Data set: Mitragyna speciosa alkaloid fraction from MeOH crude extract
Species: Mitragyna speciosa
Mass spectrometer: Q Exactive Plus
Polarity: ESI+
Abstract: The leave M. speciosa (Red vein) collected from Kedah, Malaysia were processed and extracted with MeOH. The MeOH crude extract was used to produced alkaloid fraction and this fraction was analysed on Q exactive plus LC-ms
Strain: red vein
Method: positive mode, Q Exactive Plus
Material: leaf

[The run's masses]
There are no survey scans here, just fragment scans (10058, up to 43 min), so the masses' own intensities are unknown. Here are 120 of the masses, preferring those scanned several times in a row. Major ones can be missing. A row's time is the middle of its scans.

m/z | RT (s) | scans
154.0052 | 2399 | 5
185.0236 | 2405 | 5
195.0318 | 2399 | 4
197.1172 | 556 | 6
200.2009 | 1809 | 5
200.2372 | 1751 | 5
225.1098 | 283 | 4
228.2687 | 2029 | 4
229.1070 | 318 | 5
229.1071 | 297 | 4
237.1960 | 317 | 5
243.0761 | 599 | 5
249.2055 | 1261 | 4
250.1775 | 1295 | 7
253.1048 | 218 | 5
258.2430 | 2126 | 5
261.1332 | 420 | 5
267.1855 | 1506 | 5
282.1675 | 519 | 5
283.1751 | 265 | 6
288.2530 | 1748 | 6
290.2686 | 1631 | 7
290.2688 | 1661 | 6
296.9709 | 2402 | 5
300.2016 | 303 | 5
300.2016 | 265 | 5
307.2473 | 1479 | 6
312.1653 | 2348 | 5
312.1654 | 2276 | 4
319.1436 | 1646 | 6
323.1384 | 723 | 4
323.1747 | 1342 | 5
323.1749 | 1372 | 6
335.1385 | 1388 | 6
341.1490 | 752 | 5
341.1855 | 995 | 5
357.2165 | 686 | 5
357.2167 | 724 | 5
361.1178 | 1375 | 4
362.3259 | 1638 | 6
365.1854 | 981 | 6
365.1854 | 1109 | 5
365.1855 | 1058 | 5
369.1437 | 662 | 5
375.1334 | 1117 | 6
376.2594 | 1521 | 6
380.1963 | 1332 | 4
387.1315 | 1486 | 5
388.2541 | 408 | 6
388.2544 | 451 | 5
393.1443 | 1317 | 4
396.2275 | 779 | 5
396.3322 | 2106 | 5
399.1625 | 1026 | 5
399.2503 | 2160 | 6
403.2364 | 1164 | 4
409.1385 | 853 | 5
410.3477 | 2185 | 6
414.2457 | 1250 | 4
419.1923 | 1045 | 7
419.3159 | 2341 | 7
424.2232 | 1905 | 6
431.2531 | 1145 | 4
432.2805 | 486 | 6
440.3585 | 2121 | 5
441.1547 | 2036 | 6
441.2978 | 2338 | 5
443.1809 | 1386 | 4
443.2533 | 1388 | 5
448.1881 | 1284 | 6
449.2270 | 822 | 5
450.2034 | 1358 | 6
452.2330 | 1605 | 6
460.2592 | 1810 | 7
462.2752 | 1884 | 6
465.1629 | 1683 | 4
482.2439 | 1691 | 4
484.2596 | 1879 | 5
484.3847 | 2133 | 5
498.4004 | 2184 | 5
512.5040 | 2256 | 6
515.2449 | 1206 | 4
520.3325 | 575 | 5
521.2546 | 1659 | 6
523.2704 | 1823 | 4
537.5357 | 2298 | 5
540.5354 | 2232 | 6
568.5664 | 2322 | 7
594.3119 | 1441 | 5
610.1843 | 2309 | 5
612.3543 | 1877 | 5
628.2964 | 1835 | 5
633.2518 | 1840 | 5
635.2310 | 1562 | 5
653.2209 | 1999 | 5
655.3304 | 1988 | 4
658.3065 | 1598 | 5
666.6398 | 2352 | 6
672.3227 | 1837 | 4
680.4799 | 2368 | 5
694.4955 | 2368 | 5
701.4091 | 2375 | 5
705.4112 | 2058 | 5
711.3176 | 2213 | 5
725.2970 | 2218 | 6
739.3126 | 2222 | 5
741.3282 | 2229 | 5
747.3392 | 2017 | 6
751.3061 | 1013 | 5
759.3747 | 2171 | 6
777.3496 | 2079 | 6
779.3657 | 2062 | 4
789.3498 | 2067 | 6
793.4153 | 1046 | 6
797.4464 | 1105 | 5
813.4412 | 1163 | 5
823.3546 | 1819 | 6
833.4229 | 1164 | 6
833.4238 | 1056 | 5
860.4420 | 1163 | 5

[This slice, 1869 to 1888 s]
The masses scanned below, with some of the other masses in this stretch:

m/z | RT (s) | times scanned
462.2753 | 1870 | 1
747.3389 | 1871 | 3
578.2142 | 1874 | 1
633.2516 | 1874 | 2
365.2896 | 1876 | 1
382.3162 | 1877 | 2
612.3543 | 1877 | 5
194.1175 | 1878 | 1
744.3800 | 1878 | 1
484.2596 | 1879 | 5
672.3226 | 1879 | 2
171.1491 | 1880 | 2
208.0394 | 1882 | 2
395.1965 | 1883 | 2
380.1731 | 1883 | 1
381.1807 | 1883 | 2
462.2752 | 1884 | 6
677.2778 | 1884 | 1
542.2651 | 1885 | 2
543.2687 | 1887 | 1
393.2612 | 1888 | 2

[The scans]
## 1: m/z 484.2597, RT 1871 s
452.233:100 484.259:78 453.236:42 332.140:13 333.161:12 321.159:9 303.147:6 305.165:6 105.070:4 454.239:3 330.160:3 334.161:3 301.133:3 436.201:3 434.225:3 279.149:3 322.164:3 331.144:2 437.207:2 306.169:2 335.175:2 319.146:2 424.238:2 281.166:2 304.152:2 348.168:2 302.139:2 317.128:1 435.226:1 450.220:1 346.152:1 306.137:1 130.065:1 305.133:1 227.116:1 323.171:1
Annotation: Ion C30H34N3O3+, likely [M+H]+ of C30H33N3O3; structure open.
Assigned peaks:
- 105.070: C8H9+
- 305.165: C20H21N2O+
- 321.159: C20H21N2O2+
- 332.140: C20H18N3O2+
- 333.161: C21H21N2O2+
- 452.233: C29H30N3O2+ (loss of CH4O)
- 484.259: C30H34N3O3+ precursor

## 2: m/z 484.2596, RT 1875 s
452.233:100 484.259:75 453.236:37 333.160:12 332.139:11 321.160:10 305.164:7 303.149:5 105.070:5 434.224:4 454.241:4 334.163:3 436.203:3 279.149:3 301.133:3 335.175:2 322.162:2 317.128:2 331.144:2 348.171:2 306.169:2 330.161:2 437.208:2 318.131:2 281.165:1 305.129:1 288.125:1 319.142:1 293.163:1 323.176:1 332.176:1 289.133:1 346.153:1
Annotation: Ion C30H34N3O3+, likely [M+H]+ of C30H33N3O3; structure open.
Assigned peaks:
- 105.070: C8H9+
- 303.149: C20H19N2O+
- 305.164: C20H21N2O+
- 321.160: C20H21N2O2+
- 332.139: C20H18N3O2+
- 333.160: C21H21N2O2+
- 434.224: C29H28N3O+
- 452.233: C29H30N3O2+ (loss of CH4O)
- 484.259: C30H34N3O3+ precursor

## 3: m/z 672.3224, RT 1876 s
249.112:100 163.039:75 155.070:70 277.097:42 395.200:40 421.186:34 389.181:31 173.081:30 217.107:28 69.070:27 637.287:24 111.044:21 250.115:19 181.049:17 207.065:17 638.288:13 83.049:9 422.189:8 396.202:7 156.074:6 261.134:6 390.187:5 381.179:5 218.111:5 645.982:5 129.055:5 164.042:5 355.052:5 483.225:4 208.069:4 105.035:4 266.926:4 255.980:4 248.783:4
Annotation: Ion formula probably C32H50NO14+.
Assigned peaks:
- 69.070: C5H9+
- 83.049: C5H7O+
- 111.044: C6H7O2+
- 129.055: C6H9O3+
- 155.070: C8H11O3+
- 163.039: C9H7O3+
- 173.081: C8H13O4+
- 181.049: C9H9O4+
- 207.065: C11H11O4+
- 217.107: C10H17O5+
- 249.112: C14H17O4+
- 261.134: C12H21O6+
- 355.052: C11H15O13+
- 389.181: C18H29O9+
- 421.186: C22H29O8+
- 483.225: C24H35O10+
- 637.287: C32H45O13+ (loss of H2O + NH3)

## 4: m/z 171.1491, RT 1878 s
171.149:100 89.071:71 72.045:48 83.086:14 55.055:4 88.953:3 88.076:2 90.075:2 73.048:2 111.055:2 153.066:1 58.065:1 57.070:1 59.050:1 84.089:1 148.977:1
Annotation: Ion C9H19N2O+, likely [M+H]+ of C9H18N2O; structure open.
Assigned peaks:
- 55.055: C4H7+
- 72.045: C3H6NO+ (loss of C6H13N)
- 83.086: C6H11+ (loss of C3H8N2O)
- 89.071: C3H9N2O+ (loss of C6H10)
- 171.149: C9H19N2O+ precursor
Ranked candidates for C9H18N2O [M+H]+:
- 3-Cyclohexyl-1,1-dimethylurea, CN(C)C(=O)NC1CCCCC1 14%
- none of these 86%

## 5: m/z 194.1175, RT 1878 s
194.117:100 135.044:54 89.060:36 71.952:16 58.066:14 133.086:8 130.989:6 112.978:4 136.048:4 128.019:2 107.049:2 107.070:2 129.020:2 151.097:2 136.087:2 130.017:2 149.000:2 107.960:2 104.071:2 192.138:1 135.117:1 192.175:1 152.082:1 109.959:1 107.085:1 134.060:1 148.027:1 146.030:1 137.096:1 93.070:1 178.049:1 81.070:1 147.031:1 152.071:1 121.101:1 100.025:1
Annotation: Ion formula probably C11H16NO2+. The call may need more than this one scan.
Assigned peaks:
- 58.066: C3H8N+
- 107.049: C7H7O+ (loss of C4H9NO)
- 135.044: C8H7O2+ (loss of C3H9N)
- 194.117: C11H16NO2+ precursor

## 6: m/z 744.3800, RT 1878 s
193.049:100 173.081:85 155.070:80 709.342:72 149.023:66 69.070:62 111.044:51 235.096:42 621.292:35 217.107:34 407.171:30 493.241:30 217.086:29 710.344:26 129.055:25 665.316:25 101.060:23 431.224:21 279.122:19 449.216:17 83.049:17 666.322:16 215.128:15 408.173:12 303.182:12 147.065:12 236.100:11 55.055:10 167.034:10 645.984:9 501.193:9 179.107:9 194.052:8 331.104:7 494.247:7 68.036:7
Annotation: Ion formula probably C36H58NO15+.
Assigned peaks:
- 55.055: C4H7+
- 69.070: C5H9+
- 83.049: C5H7O+
- 101.060: C5H9O2+
- 111.044: C6H7O2+
- 129.055: C6H9O3+
- 147.065: C6H11O4+
- 149.023: C8H5O3+
- 155.070: C8H11O3+
- 167.034: C8H7O4+
- 173.081: C8H13O4+
- 179.107: C11H15O2+
- 193.049: C10H9O4+
- 215.128: C11H19O4+
- 217.086: C13H13O3+
- 217.107: C10H17O5+
- 235.096: C13H15O4+
- 279.122: C15H19O5+
- 303.182: C15H27O6+
- 331.104: C14H19O9+
- 407.171: C21H27O8+
- 449.216: C24H33O8+
- 493.241: C26H37O9+
- 665.316: C34H49O13+
- 666.322: C34H50O13+•
- 709.342: C36H53O14+ (loss of H2O + NH3)
Ranked candidates for C36H54O15 [M+NH4]+:
- COC1C(O)C(OC2CCC3(C(=O)O)C(CCC4C3CCC3(C)C(C5=CC(=O)OC5)CCC43O)C2)OC(C)C1OC1OC(CO)C(O)C(O)C1O 13%
- none of these 87%

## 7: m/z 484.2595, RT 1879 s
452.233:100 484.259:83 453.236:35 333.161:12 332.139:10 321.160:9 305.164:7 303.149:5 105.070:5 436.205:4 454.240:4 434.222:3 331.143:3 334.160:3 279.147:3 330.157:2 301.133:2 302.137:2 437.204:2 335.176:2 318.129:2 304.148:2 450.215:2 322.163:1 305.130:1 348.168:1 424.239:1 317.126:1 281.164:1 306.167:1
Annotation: Ion C30H34N3O3+, likely [M+H]+ of C30H33N3O3; structure open.
Assigned peaks:
- 105.070: C8H9+
- 303.149: C20H19N2O+
- 305.164: C20H21N2O+
- 321.160: C20H21N2O2+
- 332.139: C20H18N3O2+
- 333.161: C21H21N2O2+
- 452.233: C29H30N3O2+ (loss of CH4O)
- 484.259: C30H34N3O3+ precursor

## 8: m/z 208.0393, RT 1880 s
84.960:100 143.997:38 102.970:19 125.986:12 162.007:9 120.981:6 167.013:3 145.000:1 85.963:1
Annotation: Probably not a sample metabolite as such: calcium adduct ion, CaC7H10N3O2+.

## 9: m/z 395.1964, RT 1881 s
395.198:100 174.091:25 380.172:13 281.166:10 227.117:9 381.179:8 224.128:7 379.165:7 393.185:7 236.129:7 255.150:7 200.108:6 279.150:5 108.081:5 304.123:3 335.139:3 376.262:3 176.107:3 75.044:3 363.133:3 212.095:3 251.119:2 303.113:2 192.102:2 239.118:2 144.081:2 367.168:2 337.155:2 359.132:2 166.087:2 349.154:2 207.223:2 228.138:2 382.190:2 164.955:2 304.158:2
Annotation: Ion C23H27N2O4+, likely [M+H]+ of C23H26N2O4; structure open.
Assigned peaks:
- 75.044: C3H7O2+
- 108.081: C7H10N+
- 144.081: C10H10N+
- 166.087: C9H12NO2+
- 174.091: C11H12NO+
- 176.107: C11H14NO+
- 192.102: C11H14NO2+
- 200.108: C13H14NO+
- 212.095: C13H12N2O+•
- 224.128: C12H18NO3+
- 227.117: C14H15N2O+
- 228.138: C15H18NO+
- 236.129: C13H18NO3+
- 239.118: C15H15N2O+
- 251.119: C16H15N2O+
- 255.150: C16H19N2O+
- 279.150: C18H19N2O+
- 281.166: C18H21N2O+
- 335.139: C20H19N2O3+ (loss of C3H8O)
- 337.155: C20H21N2O3+ (loss of C3H6O)
- 349.154: C21H21N2O3+ (loss of C2H6O)
- 367.168: C21H23N2O4+ (loss of C2H4)
- 379.165: C22H23N2O4+ (loss of CH4)
- 380.172: C22H24N2O4+•
- 381.179: C22H25N2O4+ (loss of CH2)
- 395.198: C23H27N2O4+ precursor

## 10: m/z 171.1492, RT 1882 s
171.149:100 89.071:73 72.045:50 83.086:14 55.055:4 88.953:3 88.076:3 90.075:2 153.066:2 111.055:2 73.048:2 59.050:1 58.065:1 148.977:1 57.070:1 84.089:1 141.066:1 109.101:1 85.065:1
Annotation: Ion C9H19N2O+, likely [M+H]+ of C9H18N2O; structure open.
Assigned peaks:
- 55.055: C4H7+
- 72.045: C3H6NO+ (loss of C6H13N)
- 83.086: C6H11+ (loss of C3H8N2O)
- 89.071: C3H9N2O+ (loss of C6H10)
- 171.149: C9H19N2O+ precursor
Ranked candidates for C9H18N2O [M+H]+:
- 3-Cyclohexyl-1,1-dimethylurea, CN(C)C(=O)NC1CCCCC1 14%
- none of these 86%

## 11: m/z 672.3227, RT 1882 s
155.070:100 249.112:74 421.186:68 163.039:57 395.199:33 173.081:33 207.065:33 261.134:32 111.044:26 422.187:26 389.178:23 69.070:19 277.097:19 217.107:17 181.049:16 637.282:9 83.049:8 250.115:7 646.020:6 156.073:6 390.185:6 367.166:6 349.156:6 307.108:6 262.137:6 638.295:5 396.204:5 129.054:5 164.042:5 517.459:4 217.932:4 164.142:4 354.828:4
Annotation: Ion formula probably C32H50NO14+.
Assigned peaks:
- 69.070: C5H9+
- 83.049: C5H7O+
- 111.044: C6H7O2+
- 129.054: C6H9O3+
- 155.070: C8H11O3+
- 163.039: C9H7O3+
- 173.081: C8H13O4+
- 181.049: C9H9O4+
- 207.065: C11H11O4+
- 217.107: C10H17O5+
- 249.112: C14H17O4+
- 261.134: C12H21O6+
- 421.186: C22H29O8+

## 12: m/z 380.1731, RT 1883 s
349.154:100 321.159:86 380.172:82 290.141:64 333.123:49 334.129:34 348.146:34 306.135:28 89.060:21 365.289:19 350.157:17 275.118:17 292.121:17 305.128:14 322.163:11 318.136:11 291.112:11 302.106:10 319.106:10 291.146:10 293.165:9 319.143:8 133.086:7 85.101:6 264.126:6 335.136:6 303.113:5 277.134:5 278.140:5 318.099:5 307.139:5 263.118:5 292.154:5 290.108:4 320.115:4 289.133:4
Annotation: Formula only (level 4): ion C17H23FN5O4+; adduct uncertain.
Assigned peaks:
- 85.101: C6H13+
- 275.118: C15H16FN2O2+
- 277.134: C15H18FN2O2+
- 303.113: C16H16FN2O3+ (loss of CH7N3O)
- 318.099: C14H13FN5O3+
- 318.136: C15H17FN5O2+ (loss of C2H6O2)
- 320.115: C14H15FN5O3+ (loss of C3H8O)
- 334.129: C15H17FN5O3+ (loss of C2H6O)
- 348.146: C16H19FN5O3+ (loss of CH4O)
- 349.154: C16H20FN5O3+•
- 380.172: C17H23FN5O4+ precursor

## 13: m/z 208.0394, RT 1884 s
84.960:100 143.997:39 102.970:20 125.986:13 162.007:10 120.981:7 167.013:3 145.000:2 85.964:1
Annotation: Probably not a sample metabolite as such: calcium adduct ion, CaC7H10N3O2+.

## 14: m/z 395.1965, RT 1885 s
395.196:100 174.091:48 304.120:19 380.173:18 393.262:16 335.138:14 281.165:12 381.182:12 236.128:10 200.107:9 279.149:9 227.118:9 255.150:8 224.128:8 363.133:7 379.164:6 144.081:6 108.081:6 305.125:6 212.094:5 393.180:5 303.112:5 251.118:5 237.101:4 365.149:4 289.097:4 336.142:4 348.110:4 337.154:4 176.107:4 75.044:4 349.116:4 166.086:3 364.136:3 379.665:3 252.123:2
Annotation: Ion C23H27N2O4+, likely [M+H]+ of C23H26N2O4; structure open.
Assigned peaks:
- 75.044: C3H7O2+
- 108.081: C7H10N+
- 144.081: C10H10N+
- 166.086: C9H12NO2+
- 174.091: C11H12NO+
- 176.107: C11H14NO+
- 200.107: C13H14NO+
- 212.094: C13H12N2O+•
- 224.128: C12H18NO3+
- 227.118: C14H15N2O+
- 236.128: C13H18NO3+
- 237.101: C15H13N2O+
- 251.118: C16H15N2O+
- 252.123: C13H18NO4+
- 255.150: C16H19N2O+
- 279.149: C18H19N2O+
- 281.165: C18H21N2O+
- 304.120: C19H16N2O2+•
- 335.138: C20H19N2O3+ (loss of C3H8O)
- 337.154: C20H21N2O3+ (loss of C3H6O)
- 365.149: C21H21N2O4+ (loss of C2H6)
- 379.164: C22H23N2O4+ (loss of CH4)
- 380.173: C22H24N2O4+•
- 381.182: C22H25N2O4+ (loss of CH2)
- 395.196: C23H27N2O4+ precursor

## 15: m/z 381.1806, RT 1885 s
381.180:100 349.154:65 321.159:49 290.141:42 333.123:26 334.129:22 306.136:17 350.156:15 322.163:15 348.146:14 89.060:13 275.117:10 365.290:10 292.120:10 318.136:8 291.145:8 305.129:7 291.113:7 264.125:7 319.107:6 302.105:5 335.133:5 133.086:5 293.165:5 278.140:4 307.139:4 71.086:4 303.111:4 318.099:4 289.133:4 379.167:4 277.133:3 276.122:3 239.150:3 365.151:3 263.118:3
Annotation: Ion C22H25N2O4+, likely [M+H]+ of C22H24N2O4; structure open.
Assigned peaks:
- 71.086: C5H11+
- 263.118: C17H15N2O+
- 264.125: C17H16N2O+•
- 275.117: C18H15N2O+
- 277.133: C18H17N2O+
- 278.140: C15H20NO4+
- 289.133: C19H17N2O+ (loss of C3H8O3)
- 290.141: C19H18N2O+•
- 291.113: C18H15N2O2+ (loss of C4H10O2)
- 292.120: C18H16N2O2+•
- 293.165: C19H21N2O+ (loss of C3H4O3)
- 305.129: C19H17N2O2+ (loss of C3H8O2)
- 306.136: C19H18N2O2+•
- 318.136: C20H18N2O2+•
- 319.107: C19H15N2O3+
- 321.159: C20H21N2O2+ (loss of C2H4O2)
- 333.123: C20H17N2O3+
- 348.146: C21H20N2O3+•
- 349.154: C21H21N2O3+ (loss of CH4O)
- 365.151: C21H21N2O4+ (loss of CH4)
- 381.180: C22H25N2O4+ precursor

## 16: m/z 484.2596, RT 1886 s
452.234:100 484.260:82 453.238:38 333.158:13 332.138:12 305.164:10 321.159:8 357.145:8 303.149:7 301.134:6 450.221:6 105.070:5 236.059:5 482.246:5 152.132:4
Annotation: Ion C30H34N3O3+, likely [M+H]+ of C30H33N3O3; structure open.
Assigned peaks:
- 105.070: C8H9+
- 301.134: C20H17N2O+
- 303.149: C20H19N2O+
- 305.164: C20H21N2O+
- 321.159: C20H21N2O2+
- 332.138: C20H18N3O2+
- 333.158: C21H21N2O2+
- 452.234: C29H30N3O2+ (loss of CH4O)
- 484.260: C30H34N3O3+ precursor

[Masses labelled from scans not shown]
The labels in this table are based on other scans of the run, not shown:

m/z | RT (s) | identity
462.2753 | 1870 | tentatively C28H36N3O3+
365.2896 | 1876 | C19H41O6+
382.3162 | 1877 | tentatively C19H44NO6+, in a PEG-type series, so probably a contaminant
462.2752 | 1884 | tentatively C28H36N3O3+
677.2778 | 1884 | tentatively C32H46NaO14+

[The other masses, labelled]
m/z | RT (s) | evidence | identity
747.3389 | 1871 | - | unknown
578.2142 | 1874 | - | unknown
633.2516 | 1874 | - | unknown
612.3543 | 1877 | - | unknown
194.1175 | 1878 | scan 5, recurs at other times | tentatively C11H16NO2+ (perhaps background, or a peak's tail)
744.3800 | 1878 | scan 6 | tentatively C36H58NO15+
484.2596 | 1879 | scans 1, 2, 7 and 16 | probably C30H33N3O3 [M+H]+
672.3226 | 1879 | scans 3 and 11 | tentatively C32H50NO14+
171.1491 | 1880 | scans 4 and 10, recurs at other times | probably C9H18N2O [M+H]+ (perhaps background, or a peak's tail)
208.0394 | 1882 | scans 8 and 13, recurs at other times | probably a calcium adduct ion (perhaps background, or a peak's tail)
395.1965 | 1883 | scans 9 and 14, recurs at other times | probably C23H26N2O4 [M+H]+ (perhaps background, or a peak's tail)
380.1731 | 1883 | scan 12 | C17H23FN5O4+
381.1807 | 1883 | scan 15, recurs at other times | probably C22H24N2O4 [M+H]+ (perhaps background, or a peak's tail)
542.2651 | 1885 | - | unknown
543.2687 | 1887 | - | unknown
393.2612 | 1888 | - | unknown